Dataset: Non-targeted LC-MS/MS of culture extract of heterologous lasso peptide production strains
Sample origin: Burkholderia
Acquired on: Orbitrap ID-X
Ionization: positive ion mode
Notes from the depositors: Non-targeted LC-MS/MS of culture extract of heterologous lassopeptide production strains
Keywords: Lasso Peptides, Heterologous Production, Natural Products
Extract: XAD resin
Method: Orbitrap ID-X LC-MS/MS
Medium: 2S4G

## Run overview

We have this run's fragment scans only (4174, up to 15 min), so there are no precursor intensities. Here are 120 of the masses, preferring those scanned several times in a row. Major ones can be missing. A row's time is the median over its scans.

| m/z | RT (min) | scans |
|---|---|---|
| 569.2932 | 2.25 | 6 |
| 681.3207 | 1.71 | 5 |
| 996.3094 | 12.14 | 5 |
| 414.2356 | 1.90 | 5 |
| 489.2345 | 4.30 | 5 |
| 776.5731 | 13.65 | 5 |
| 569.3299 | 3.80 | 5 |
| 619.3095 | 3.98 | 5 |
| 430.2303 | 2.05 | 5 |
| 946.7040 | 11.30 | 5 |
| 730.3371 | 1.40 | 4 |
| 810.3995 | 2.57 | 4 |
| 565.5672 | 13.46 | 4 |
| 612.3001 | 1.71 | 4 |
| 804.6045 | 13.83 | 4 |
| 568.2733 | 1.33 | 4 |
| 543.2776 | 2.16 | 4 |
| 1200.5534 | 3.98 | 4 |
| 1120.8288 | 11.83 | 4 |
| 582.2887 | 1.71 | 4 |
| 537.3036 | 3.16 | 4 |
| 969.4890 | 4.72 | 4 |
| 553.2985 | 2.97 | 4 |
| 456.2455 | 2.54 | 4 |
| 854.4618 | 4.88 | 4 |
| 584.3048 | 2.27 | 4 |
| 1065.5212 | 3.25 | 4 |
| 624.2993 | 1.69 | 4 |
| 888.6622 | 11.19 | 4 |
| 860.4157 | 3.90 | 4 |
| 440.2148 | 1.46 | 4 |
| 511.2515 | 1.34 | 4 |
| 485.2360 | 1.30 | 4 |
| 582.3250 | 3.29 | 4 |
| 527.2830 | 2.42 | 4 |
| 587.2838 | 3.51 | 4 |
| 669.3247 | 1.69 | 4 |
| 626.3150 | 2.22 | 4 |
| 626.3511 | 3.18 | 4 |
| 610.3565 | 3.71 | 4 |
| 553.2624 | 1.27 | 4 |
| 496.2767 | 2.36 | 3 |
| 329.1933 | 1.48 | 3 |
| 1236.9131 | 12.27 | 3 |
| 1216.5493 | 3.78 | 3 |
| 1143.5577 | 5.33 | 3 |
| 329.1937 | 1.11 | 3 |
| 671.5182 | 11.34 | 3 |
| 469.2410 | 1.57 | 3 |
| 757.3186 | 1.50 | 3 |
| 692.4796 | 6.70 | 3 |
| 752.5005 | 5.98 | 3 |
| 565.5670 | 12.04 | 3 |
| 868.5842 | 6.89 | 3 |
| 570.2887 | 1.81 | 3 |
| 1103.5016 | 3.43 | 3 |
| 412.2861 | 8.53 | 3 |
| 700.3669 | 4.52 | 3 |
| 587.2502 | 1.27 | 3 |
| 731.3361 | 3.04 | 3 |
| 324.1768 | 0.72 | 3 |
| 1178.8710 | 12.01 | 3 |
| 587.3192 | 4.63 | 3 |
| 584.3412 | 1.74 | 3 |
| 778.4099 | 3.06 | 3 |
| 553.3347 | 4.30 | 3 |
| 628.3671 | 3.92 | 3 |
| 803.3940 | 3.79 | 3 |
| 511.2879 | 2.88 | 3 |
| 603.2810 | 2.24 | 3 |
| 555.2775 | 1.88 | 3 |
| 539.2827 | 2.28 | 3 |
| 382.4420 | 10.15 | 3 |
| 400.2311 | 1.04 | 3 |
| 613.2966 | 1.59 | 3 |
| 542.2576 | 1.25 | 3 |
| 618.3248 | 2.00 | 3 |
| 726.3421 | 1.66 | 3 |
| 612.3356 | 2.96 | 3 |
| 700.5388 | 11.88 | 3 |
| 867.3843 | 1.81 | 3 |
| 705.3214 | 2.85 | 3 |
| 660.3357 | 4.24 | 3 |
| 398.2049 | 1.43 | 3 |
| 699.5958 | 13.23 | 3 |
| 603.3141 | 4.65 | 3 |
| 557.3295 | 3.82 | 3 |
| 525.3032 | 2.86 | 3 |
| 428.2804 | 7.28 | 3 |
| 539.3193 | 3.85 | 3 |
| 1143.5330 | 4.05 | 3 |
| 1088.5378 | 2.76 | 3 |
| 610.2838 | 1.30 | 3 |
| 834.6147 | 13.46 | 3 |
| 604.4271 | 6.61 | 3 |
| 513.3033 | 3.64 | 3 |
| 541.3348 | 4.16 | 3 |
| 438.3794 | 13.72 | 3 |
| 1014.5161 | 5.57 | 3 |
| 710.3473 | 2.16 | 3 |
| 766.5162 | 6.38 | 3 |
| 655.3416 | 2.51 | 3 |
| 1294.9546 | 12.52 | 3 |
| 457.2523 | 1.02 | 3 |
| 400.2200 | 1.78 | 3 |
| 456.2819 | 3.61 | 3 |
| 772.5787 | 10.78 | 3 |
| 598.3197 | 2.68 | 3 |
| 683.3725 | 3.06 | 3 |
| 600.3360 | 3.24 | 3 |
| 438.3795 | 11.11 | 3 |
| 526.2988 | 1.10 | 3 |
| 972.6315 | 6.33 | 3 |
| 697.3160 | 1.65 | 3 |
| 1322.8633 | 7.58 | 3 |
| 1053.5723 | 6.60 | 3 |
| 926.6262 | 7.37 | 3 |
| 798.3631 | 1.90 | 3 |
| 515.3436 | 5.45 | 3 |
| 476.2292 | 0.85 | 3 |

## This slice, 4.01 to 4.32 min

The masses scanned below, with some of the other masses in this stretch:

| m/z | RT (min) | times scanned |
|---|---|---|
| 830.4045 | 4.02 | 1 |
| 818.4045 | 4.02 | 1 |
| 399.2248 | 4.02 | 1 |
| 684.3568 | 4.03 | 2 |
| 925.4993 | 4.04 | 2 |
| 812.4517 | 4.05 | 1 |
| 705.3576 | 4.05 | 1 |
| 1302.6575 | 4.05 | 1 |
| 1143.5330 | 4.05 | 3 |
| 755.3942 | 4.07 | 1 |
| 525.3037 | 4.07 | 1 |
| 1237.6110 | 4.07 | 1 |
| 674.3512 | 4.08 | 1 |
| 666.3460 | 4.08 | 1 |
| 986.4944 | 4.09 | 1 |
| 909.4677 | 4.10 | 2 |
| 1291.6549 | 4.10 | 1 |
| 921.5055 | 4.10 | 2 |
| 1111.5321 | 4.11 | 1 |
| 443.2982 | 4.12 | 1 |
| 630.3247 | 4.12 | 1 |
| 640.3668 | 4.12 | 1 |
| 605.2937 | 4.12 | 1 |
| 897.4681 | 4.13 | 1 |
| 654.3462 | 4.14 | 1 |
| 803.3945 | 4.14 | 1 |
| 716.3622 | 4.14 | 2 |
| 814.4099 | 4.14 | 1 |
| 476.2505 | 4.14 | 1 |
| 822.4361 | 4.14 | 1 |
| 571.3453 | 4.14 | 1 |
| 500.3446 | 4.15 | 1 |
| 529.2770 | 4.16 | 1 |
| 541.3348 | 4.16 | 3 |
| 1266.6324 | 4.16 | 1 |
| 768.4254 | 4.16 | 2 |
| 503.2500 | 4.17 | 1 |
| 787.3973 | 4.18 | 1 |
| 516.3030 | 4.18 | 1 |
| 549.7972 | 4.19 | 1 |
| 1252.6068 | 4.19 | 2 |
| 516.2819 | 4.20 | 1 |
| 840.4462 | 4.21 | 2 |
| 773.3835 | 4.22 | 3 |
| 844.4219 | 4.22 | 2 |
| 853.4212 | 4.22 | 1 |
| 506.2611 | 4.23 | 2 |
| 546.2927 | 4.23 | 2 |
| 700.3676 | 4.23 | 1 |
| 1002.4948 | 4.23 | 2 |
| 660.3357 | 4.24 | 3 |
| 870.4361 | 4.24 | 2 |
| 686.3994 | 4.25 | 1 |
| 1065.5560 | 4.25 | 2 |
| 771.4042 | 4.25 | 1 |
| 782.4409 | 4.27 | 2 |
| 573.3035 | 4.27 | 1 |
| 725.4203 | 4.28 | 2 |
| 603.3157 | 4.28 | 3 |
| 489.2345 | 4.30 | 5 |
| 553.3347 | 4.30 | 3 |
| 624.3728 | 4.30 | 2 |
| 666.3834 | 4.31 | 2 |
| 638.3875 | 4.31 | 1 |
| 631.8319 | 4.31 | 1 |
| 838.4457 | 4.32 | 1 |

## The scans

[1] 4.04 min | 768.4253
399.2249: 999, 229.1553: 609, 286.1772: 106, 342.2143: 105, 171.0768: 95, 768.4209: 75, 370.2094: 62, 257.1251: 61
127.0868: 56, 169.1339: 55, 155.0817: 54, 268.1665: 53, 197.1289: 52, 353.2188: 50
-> Small ions: 171.0768 C7H11N2O3+, 169.1339 C9H17N2O+.

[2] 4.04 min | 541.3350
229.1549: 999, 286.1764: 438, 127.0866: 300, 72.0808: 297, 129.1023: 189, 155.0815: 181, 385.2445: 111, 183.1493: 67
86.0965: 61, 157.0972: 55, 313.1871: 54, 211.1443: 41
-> C25H45N6O7+; most likely C25H44N6O7 as [M+H]+. No structure assigned. Estimated probability 0.99. Class: Polypeptides.
Peak formulas, by exact mass: 385.2445 C18H33N4O5+; 313.1871 C14H25N4O4+; 286.1764 C13H24N3O4+; 229.1549 C11H21N2O3+; 211.1443 C11H19N2O2+; 183.1493 C10H19N2O+; 157.0972 C7H13N2O2+; 129.1023 C6H13N2O+; 86.0965 C5H12N+; 72.0808 C4H10N+

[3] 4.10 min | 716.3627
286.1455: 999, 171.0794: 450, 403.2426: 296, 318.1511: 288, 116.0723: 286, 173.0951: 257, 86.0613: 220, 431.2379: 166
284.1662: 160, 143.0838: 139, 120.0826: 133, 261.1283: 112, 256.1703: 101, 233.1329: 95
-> C34H50N7O10+; most likely C34H49N7O10 as [M+H]+. No structure assigned. Estimated probability 0.83.
Peak formulas, by exact mass: 286.1455 C20H18N2+•; 261.1283 C19H17O+; 256.1703 C17H22NO+; 233.1329 C18H17+; 173.0951 C10H11N3+•; 171.0794 C10H9N3+•

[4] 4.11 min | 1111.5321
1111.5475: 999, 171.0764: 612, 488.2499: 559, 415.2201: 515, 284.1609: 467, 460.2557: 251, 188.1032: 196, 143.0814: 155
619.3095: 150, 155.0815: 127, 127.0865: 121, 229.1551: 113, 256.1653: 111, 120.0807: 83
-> Small ions: 171.0764 C7H11N2O3+, 143.0814 C6H11N2O2+, 120.0807 C8H10N+.

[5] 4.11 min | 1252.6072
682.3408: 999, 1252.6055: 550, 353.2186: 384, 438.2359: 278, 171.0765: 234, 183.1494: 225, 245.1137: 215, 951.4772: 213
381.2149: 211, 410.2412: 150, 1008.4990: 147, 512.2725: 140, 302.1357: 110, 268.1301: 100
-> Small ions: 171.0765 C7H11N2O3+.

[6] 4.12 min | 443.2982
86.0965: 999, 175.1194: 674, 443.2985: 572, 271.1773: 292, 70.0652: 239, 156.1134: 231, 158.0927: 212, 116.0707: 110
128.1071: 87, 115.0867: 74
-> C20H39N6O5+; most likely C20H38N6O5 as [M+H]+. No structure assigned. Estimated probability 0.98.
Peak formulas, by exact mass: 443.2985 C20H39N6O5+ (precursor); 271.1773 C12H23N4O3+; 175.1194 C6H15N4O2+; 158.0927 C6H12N3O2+; 156.1134 C7H14N3O+; 128.1071 C7H14NO+; 116.0707 C5H10NO2+; 115.0867 C5H11N2O+; 86.0965 C5H12N+; 70.0652 C4H8N+

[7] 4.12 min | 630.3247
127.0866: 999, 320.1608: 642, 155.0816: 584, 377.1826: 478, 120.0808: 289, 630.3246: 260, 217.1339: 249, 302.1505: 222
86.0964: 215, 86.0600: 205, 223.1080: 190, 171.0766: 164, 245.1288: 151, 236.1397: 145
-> Small ions: 171.0766 C7H11N2O3+, 120.0808 C8H10N+, 86.0964 C5H12N+, 86.0600 C4H8NO+. Often a marker: 120.0808 (phenylalanine immonium), 86.0964 (leucine or isoleucine immonium); isomers are possible.

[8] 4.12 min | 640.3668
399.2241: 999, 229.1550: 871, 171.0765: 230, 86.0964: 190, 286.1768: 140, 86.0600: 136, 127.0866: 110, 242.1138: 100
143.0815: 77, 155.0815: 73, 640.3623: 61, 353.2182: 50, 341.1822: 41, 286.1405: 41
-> Small ions: 171.0765 C7H11N2O3+, 143.0815 C6H11N2O2+, 86.0964 C5H12N+, 86.0600 C4H8NO+. Often a marker: 86.0964 (leucine or isoleucine immonium); isomers are possible.

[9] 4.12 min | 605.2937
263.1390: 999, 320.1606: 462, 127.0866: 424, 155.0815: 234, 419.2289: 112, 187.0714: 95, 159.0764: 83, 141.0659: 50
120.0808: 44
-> Best ion formula, uncertain: C28H41N6O9+. Estimated probability 0.51.
Peak formulas, by exact mass: 320.1606 C16H22N3O4+; 263.1390 C14H19N2O3+; 187.0714 C7H11N2O4+; 159.0764 C6H11N2O3+; 141.0659 C6H9N2O2+; 120.0808 C8H10N+

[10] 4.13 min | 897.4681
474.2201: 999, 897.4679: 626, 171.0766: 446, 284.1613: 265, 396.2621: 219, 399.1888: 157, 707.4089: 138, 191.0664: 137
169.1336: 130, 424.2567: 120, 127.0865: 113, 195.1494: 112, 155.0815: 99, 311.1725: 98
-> Small ions: 171.0766 C7H11N2O3+, 169.1336 C9H17N2O+.

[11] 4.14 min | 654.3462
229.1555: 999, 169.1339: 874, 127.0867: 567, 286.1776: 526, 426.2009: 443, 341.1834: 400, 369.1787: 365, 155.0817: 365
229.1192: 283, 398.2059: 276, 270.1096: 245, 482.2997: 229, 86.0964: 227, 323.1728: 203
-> Small ions: 169.1339 C9H17N2O+, 86.0964 C5H12N+. Often a marker: 86.0964 (leucine or isoleucine immonium); isomers are possible.

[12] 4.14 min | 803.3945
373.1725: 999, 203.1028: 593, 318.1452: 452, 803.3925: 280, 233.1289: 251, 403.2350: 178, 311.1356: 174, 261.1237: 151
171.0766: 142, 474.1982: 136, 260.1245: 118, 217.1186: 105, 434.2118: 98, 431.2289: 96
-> Small ions: 171.0766 C7H11N2O3+.

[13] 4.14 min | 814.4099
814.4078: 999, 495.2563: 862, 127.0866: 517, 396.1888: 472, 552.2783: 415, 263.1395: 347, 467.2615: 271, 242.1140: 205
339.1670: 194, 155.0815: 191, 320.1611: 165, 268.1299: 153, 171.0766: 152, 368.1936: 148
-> Best ion formula, uncertain: C38H56N9O11+. Another ion of the same compound would help confirm this. Estimated probability 0.80.
Peak formulas, by exact mass: 814.4078 C38H56N9O11+ (precursor); 263.1395 C14H19N2O3+; 171.0766 C7H11N2O3+

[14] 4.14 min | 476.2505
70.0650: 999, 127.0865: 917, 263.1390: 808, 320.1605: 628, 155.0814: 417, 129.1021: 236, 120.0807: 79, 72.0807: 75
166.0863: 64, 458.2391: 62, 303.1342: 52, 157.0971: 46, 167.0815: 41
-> C23H34N5O6+; most likely C23H33N5O6 as [M+H]+. No structure assigned. Estimated probability 0.96. Class: Polypeptides.
Peak formulas, by exact mass: 458.2391 C23H32N5O5+ (loss of H2O); 320.1605 C16H22N3O4+; 303.1342 C16H19N2O4+; 263.1390 C14H19N2O3+; 167.0815 C8H11N2O2+; 166.0863 C9H12NO2+; 157.0971 C7H13N2O2+; 129.1021 C6H13N2O+; 120.0807 C8H10N+; 72.0807 C4H10N+; 70.0650 C4H8N+
Possible structures for C23H33N5O6 [M+H]+ (probability): CC(C)C(NC(=O)CN)C(=O)N1CCCC1C(=O)NCC(=O)NC(Cc1ccccc1)C(=O)O (in silico): 0.18; not listed: 0.82

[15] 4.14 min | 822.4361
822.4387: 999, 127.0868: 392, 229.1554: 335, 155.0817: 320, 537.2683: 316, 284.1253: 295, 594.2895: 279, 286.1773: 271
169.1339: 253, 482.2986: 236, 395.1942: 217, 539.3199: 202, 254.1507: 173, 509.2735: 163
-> Small ions: 169.1339 C9H17N2O+.

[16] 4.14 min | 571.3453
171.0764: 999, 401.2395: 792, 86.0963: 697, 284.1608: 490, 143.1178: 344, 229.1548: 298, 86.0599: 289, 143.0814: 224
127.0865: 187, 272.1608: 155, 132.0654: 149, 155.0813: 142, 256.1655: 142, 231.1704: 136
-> C26H47N6O8+; most likely C26H46N6O8 as [M+H]+. No structure assigned. Estimated probability 0.96. Class: Carboxylic acids and derivatives.
Peak formulas, by exact mass: 401.2395 C18H33N4O6+; 284.1608 C13H22N3O4+; 272.1608 C12H22N3O4+; 256.1655 C12H22N3O3+; 231.1704 C11H23N2O3+; 229.1548 C11H21N2O3+; 171.0764 C7H11N2O3+; 143.1178 C7H15N2O+; 143.0814 C6H11N2O2+; 132.0654 C5H10NO3+; 86.0963 C5H12N+; 86.0599 C4H8NO+

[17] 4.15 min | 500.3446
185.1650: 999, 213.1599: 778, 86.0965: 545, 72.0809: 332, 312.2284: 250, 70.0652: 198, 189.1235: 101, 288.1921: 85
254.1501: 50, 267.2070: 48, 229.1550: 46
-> C24H46N5O6+; most likely C24H45N5O6 as [M+H]+. No structure assigned. Estimated probability 0.97.
Peak formulas, by exact mass: 312.2284 C16H30N3O3+; 288.1921 C13H26N3O4+; 267.2070 C15H27N2O2+; 254.1501 C12H20N3O3+; 229.1550 C11H21N2O3+; 213.1599 C11H21N2O2+; 189.1235 C8H17N2O3+; 185.1650 C10H21N2O+; 86.0965 C5H12N+; 72.0809 C4H10N+; 70.0652 C4H8N+
Possible structures for C24H45N5O6 [M+H]+ (probability): CC(C)CC(N)C(=O)NC(C(=O)NC(C(=O)NC(CC(C)C)C(=O)NCC(=O)O)C(C)C)C(C)C (in silico): 0.06; CCC(C)C(NC(=O)C(N)C(C)C)C(=O)NC(C(=O)NC(C(=O)NCC(=O)O)C(C)CC)C(C)C: 0.04; not listed: 0.90

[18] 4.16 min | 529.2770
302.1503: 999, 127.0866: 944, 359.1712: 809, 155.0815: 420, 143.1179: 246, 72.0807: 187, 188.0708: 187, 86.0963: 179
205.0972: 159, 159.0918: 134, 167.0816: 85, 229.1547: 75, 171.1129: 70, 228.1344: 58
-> C26H37N6O6+; most likely C26H36N6O6 as [M+H]+. No structure assigned. Estimated probability 1.00. Class: Polypeptides.
Peak formulas, by exact mass: 359.1712 C18H23N4O4+; 302.1503 C16H20N3O3+; 229.1547 C11H21N2O3+; 228.1344 C10H18N3O3+; 205.0972 C11H13N2O2+; 188.0708 C11H10NO2+; 171.1129 C8H15N2O2+; 167.0816 C8H11N2O2+; 159.0918 C10H11N2+; 143.1179 C7H15N2O+; 86.0963 C5H12N+; 72.0807 C4H10N+
Possible structures for C26H36N6O6 [M+H]+ (probability): CC(N)C(=O)NC(C(=O)NCC(=O)N1CCCC1C(=O)NC(Cc1c[nH]c2ccccc12)C(=O)O)C(C)C (in silico): 0.11; not listed: 0.89

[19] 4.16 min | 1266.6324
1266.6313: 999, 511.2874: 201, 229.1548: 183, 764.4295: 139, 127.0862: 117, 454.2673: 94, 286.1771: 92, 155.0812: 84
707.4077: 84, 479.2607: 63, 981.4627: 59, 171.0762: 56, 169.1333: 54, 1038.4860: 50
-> Small ions: 171.0762 C7H11N2O3+.

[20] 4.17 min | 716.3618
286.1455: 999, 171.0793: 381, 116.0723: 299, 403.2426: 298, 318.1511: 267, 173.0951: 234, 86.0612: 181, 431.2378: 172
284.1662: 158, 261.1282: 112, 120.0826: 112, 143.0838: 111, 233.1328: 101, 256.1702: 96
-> C34H50N7O10+; most likely C34H49N7O10 as [M+H]+. No structure assigned. Estimated probability 0.83.
Peak formulas, by exact mass: 286.1455 C20H18N2+•; 261.1282 C19H17O+; 256.1702 C17H22NO+; 233.1328 C18H17+; 173.0951 C10H11N3+•; 171.0793 C10H9N3+•

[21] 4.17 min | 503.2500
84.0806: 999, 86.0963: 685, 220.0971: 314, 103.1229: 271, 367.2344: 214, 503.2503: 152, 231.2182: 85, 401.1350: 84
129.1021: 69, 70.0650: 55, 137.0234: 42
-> C25H35N4O7+; most likely C25H34N4O7 as [M+H]+. No structure assigned. Estimated probability 1.00.
Peak formulas, by exact mass: 503.2503 C25H35N4O7+ (precursor); 401.1350 C20H21N2O7+; 367.2344 C18H31N4O4+; 231.2182 C11H27N4O+; 220.0971 C12H14NO3+; 137.0234 C7H5O3+; 129.1021 C6H13N2O+; 103.1229 C5H15N2+; 86.0963 C5H12N+; 84.0806 C5H10N+; 70.0650 C4H8N+
Possible structures for C25H34N4O7 [M+H]+ (probability): NCCCCCNC(=O)C(CCCCNC(=O)c1cccc(O)c1O)NC(=O)c1cccc(O)c1O (in silico): 0.12; CNCCCCNC(=O)C(CCCCNC(=O)c1cccc(O)c1O)NC(=O)c1cccc(O)c1O (in silico): 0.08; not listed: 0.80

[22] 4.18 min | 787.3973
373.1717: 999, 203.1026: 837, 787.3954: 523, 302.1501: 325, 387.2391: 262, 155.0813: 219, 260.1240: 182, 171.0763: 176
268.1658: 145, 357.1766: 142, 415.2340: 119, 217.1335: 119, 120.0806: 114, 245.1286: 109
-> Best ion formula, uncertain: C37H55N8O11+. Estimated probability 0.51.
Peak formulas, by exact mass: 787.3954 C37H55N8O11+ (precursor); 302.1501 C16H20N3O3+; 268.1658 C13H22N3O3+; 260.1240 C10H18N3O5+; 245.1286 C14H17N2O2+; 217.1335 C13H17N2O+; 203.1026 C8H15N2O4+; 171.0763 C7H11N2O3+; 120.0806 C8H10N+

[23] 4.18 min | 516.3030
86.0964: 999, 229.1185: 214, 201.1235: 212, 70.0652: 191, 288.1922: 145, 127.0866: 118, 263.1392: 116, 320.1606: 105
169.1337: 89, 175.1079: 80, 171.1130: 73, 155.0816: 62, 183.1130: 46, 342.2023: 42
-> C23H42N5O8+; most likely C23H41N5O8 as [M+H]+. No structure assigned. Estimated probability 0.97.
Peak formulas, by exact mass: 342.2023 C16H28N3O5+; 320.1606 C18H24O5+•; 288.1922 C13H26N3O4+; 263.1392 C14H19N2O3+; 229.1185 C10H17N2O4+; 201.1235 C9H17N2O3+; 183.1130 C9H15N2O2+; 175.1079 C7H15N2O3+; 171.1130 C8H15N2O2+; 169.1337 C9H17N2O+; 86.0964 C5H12N+; 70.0652 C4H8N+

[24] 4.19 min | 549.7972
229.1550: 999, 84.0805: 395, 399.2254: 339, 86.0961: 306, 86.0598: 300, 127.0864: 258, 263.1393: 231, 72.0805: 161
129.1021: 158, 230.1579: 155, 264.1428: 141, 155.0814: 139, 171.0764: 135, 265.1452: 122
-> Small ions: 171.0764 C7H11N2O3+, 129.1021 C6H13N2O+, 86.0961 C5H12N+, 86.0598 C4H8NO+, 84.0805 C5H10N+, 72.0805 C4H10N+. Often a marker: 86.0961 (leucine or isoleucine immonium), 84.0805 (lysine or pipecolate immonium); isomers are possible.

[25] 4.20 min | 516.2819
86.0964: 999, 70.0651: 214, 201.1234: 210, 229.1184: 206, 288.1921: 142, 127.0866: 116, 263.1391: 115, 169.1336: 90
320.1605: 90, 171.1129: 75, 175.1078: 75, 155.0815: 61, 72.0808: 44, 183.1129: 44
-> Best ion formula, uncertain: C26H38N5O6+. Estimated probability 0.61.
Peak formulas, by exact mass: 320.1605 C16H22N3O4+; 288.1921 C13H26N3O4+; 263.1391 C14H19N2O3+; 229.1184 C10H17N2O4+; 201.1234 C9H17N2O3+; 183.1129 C9H15N2O2+; 175.1078 C7H15N2O3+; 171.1129 C8H15N2O2+; 169.1336 C9H17N2O+; 86.0964 C5H12N+; 72.0808 C4H10N+; 70.0651 C4H8N+

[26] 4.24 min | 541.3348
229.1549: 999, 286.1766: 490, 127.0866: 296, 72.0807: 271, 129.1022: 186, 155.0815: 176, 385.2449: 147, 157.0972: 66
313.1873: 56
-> C25H45N6O7+; most likely C25H44N6O7 as [M+H]+. No structure assigned. Estimated probability 0.99.
Peak formulas, by exact mass: 385.2449 C18H33N4O5+; 313.1873 C14H25N4O4+; 286.1766 C13H24N3O4+; 229.1549 C11H21N2O3+; 157.0972 C7H13N2O2+; 129.1022 C6H13N2O+; 72.0807 C4H10N+

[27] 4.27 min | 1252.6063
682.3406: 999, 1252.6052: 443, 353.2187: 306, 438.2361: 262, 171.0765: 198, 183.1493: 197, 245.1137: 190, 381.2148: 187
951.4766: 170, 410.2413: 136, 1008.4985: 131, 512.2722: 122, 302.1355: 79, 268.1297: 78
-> Small ions: 171.0765 C7H11N2O3+.

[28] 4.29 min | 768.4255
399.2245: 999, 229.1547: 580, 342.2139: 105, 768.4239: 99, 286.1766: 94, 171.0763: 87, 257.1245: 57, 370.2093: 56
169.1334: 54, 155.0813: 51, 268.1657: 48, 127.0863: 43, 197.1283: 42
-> Small ions: 171.0763 C7H11N2O3+, 169.1334 C9H17N2O+.

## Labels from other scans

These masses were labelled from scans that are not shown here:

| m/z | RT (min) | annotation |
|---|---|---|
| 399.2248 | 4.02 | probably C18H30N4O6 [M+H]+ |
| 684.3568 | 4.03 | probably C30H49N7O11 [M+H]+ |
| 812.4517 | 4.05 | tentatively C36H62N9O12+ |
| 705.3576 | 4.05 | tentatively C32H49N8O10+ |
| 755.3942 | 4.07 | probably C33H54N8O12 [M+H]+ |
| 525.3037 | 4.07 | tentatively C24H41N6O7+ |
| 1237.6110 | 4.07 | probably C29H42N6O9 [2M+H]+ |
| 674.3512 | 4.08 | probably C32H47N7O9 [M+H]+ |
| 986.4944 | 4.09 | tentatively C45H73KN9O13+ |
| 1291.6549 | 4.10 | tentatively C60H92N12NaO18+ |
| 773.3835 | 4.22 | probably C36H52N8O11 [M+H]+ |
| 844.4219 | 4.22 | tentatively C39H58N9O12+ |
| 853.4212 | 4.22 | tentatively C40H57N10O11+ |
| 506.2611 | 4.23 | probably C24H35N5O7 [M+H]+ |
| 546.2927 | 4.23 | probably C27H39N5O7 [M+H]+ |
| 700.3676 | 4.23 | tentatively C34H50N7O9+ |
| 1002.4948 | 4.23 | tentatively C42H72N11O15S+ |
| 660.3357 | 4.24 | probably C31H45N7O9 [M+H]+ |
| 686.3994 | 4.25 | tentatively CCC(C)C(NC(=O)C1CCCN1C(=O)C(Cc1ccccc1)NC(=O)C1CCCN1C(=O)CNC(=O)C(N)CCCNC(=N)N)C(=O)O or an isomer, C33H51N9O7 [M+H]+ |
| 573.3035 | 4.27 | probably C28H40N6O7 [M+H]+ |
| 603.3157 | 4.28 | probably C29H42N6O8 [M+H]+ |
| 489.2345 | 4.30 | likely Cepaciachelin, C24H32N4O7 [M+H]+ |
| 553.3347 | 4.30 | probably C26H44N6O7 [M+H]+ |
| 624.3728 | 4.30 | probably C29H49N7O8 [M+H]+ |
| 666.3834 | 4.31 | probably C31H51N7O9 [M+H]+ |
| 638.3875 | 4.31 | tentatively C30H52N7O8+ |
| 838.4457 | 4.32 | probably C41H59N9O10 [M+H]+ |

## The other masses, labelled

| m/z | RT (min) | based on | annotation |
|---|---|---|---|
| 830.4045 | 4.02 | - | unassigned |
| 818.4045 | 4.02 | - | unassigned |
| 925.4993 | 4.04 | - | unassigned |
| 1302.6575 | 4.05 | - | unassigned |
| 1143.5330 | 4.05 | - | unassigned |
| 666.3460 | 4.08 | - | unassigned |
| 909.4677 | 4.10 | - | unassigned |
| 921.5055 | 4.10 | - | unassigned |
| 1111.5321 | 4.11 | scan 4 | unassigned |
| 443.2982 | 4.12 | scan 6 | probably C20H38N6O5 [M+H]+ |
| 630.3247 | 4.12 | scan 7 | unassigned |
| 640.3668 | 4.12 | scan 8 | unassigned |
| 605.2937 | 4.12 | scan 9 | tentatively C28H41N6O9+ |
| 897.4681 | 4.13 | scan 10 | unassigned |
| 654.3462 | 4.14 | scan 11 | unassigned |
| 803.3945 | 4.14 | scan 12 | unassigned |
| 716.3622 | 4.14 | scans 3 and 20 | probably C34H49N7O10 [M+H]+ |
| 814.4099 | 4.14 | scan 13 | tentatively C38H56N9O11+ |
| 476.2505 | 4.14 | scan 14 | probably C23H33N5O6 [M+H]+ |
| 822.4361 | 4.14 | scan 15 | unassigned |
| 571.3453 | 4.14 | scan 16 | probably C26H46N6O8 [M+H]+ |
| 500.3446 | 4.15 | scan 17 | probably C24H45N5O6 [M+H]+ |
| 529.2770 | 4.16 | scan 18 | probably C26H36N6O6 [M+H]+ |
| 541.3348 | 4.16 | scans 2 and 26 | probably C25H44N6O7 [M+H]+ |
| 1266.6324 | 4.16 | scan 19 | unassigned |
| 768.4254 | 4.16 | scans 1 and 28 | unassigned |
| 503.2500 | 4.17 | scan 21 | probably C25H34N4O7 [M+H]+ |
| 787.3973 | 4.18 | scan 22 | tentatively C37H55N8O11+ |
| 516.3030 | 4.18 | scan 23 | probably C23H41N5O8 [M+H]+ |
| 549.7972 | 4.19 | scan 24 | unassigned |
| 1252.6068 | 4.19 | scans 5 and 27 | unassigned |
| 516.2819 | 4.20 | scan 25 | tentatively C26H38N5O6+ |
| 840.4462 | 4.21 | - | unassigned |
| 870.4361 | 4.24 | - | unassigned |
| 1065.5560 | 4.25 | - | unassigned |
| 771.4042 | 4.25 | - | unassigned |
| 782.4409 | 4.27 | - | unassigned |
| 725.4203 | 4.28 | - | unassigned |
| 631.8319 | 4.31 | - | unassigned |